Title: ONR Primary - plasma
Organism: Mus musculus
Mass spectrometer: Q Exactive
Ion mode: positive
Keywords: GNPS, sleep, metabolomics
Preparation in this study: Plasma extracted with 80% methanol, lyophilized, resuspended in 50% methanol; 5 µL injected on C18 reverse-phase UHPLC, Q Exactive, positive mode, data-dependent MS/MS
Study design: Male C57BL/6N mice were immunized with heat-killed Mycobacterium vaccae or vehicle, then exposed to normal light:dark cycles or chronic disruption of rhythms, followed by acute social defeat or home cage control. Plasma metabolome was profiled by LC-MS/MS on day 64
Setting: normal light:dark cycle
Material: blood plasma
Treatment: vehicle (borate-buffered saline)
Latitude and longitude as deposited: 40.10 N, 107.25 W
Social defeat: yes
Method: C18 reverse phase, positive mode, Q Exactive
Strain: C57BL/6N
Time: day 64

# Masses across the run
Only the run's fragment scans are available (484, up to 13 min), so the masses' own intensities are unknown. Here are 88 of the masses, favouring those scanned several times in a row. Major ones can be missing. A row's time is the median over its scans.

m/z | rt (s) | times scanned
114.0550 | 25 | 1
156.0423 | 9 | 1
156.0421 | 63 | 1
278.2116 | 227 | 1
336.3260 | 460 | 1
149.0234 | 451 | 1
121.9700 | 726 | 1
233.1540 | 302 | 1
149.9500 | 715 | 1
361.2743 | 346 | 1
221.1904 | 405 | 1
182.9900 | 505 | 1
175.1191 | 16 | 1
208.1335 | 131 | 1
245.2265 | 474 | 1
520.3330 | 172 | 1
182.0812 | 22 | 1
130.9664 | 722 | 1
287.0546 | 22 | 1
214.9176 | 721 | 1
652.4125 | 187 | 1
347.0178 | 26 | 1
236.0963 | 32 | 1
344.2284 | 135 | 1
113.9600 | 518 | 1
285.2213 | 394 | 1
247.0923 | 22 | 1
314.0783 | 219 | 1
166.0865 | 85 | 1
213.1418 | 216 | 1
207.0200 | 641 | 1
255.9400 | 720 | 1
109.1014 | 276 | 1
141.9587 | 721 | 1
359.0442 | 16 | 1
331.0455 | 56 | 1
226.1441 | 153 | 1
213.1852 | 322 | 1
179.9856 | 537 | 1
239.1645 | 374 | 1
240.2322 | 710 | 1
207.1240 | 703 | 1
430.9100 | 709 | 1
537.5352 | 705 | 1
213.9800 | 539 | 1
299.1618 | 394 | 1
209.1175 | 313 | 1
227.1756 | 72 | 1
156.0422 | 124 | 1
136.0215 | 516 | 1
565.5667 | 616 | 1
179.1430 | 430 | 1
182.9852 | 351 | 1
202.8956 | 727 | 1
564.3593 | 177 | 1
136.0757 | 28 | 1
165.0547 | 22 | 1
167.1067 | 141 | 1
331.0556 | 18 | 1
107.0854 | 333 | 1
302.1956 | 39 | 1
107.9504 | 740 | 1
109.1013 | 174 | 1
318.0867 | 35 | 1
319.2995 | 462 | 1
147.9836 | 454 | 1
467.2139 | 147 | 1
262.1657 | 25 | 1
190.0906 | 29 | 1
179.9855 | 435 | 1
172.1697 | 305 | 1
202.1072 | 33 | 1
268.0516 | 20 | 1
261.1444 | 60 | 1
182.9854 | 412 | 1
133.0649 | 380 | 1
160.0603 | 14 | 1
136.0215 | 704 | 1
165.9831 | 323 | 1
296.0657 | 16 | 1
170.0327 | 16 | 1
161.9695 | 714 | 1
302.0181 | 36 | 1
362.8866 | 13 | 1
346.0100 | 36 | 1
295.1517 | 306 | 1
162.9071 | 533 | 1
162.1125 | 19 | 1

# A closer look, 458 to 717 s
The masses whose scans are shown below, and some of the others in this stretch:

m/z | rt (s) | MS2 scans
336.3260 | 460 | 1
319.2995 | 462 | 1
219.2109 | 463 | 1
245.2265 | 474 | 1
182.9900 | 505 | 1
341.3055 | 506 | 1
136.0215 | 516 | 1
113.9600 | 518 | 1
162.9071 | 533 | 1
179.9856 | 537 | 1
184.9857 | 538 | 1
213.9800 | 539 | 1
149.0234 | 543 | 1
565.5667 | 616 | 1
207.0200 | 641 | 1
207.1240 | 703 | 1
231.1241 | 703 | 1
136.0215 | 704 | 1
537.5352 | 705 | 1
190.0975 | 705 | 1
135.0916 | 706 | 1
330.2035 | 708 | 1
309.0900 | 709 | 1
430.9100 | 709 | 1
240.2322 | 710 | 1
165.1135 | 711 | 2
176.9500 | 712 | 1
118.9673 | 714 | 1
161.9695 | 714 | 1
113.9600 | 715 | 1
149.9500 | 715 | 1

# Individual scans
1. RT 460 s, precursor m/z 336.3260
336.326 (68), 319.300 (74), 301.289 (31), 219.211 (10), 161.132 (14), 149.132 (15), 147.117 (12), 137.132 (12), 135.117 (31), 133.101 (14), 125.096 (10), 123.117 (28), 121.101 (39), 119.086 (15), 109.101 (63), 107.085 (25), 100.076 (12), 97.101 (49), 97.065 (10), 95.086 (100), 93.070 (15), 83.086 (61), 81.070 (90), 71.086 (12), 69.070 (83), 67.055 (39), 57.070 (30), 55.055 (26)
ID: A weak lead: FA 22:2 amide, C22H41NO, [M+H]+.

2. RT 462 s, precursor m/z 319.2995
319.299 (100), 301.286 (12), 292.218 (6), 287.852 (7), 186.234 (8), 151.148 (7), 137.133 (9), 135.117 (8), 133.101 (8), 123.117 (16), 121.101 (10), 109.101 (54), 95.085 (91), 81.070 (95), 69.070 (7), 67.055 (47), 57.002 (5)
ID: Elutes with scan 1, and together they fit one molecule, C22H41NO, as [M+H]+ there and [M+H-NH3]+ here. That would make the ion C22H39O+.

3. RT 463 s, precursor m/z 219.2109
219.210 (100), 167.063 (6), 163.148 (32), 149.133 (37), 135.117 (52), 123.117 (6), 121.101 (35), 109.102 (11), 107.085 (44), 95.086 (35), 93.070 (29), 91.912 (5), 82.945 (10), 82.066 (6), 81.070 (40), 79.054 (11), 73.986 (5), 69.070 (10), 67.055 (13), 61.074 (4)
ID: Composition C16H27+; not identified further.

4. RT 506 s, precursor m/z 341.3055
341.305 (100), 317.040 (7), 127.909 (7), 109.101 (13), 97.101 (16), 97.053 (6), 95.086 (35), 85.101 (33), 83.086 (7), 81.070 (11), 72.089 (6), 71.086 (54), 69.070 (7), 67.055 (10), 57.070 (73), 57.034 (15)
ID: Peaks explained: 97.101 C7H13+, 95.086 C7H11+, 85.101 C6H13+, 71.086 C5H11+, 57.070 C4H9+, 57.034 C3H5O+. Composition C21H41O3+; not identified further. Class: Glycerolipids.

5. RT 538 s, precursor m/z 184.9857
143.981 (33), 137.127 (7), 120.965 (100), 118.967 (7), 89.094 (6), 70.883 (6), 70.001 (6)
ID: Reads as inorganic or metal-containing ion.

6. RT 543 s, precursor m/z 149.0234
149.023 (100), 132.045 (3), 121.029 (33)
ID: Composition C8H5O3+; not identified further. This scan alone may not settle the call.

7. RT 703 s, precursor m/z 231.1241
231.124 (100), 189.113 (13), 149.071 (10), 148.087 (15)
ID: Likely formula C12H14N4O ([M+H]+, ion C12H15N4O+).

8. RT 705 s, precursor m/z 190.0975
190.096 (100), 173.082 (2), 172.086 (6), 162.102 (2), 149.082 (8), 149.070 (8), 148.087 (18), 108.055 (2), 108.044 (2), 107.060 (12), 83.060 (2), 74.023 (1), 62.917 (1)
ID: Fragment formulas: 172.086 C10H10N3+, 149.070 C8H9N2O+, 148.087 C8H10N3+, 108.055 C5H6N3+, 107.060 C6H7N2+, 83.060 C4H7N2+. Composition C10H12N3O+; not identified further.

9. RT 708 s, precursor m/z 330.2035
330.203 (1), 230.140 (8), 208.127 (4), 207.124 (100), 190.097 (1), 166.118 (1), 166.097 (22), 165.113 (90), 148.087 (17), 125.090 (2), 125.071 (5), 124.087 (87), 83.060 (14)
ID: Composition C16H24N7O+; not identified further. Another ion of the same compound would help confirm this.

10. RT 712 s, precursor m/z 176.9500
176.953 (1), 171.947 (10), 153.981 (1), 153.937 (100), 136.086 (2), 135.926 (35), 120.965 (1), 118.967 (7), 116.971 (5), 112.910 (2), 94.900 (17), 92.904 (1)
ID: Reads as inorganic or metal-containing ion.

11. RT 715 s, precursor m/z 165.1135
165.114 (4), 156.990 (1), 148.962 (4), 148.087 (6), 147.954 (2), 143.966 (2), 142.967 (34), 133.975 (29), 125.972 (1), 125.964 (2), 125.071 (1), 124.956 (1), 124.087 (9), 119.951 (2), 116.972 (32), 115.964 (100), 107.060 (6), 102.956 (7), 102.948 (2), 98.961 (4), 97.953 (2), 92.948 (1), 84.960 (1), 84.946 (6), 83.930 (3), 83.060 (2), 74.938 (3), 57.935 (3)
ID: Best ion formula, uncertain: C8H13N4+. This scan alone may not settle the call. Much of the strong signal is not assigned to this ion.

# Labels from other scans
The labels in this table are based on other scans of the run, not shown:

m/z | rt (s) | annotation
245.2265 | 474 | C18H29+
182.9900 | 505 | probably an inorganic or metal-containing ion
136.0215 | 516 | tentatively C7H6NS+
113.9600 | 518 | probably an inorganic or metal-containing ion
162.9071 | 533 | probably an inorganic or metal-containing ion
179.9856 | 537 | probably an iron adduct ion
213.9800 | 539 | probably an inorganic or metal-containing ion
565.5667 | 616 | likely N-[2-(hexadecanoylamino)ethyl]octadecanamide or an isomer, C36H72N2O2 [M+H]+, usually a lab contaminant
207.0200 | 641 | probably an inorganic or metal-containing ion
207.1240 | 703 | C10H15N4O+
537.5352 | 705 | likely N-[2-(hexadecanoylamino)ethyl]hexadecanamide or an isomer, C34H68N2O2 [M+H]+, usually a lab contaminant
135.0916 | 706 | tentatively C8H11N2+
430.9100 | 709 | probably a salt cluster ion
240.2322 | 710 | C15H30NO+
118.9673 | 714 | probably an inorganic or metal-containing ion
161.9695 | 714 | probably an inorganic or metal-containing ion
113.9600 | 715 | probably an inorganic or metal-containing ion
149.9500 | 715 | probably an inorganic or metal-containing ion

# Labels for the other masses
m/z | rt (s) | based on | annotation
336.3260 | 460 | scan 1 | tentatively FA 22:2 amide, C22H41NO [M+H]+, usually a lab contaminant
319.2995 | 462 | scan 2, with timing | probably [M+H-NH3]+ of the molecule that gives 336.3260 (tentatively FA 22:2 amide), usually a lab contaminant
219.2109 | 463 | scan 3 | C16H27+
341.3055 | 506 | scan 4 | C21H41O3+
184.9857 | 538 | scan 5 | probably an inorganic or metal-containing ion
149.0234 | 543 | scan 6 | probably C8H5O3+
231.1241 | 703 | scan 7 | probably C12H14N4O [M+H]+
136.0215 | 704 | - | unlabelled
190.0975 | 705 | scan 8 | C10H12N3O+
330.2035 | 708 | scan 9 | probably C16H24N7O+
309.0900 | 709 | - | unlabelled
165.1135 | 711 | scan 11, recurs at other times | tentatively C8H13N4+ (the spectrum may be mixed) (perhaps background, or a peak's tail)
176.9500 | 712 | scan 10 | probably an inorganic or metal-containing ion

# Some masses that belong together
- At 460 s, 2 masses probably come from one molecule, tentatively FA 22:2 amide (C22H41NO), usually a lab contaminant: 336.3260 [M+H]+ and 319.2995 [M+H-NH3]+.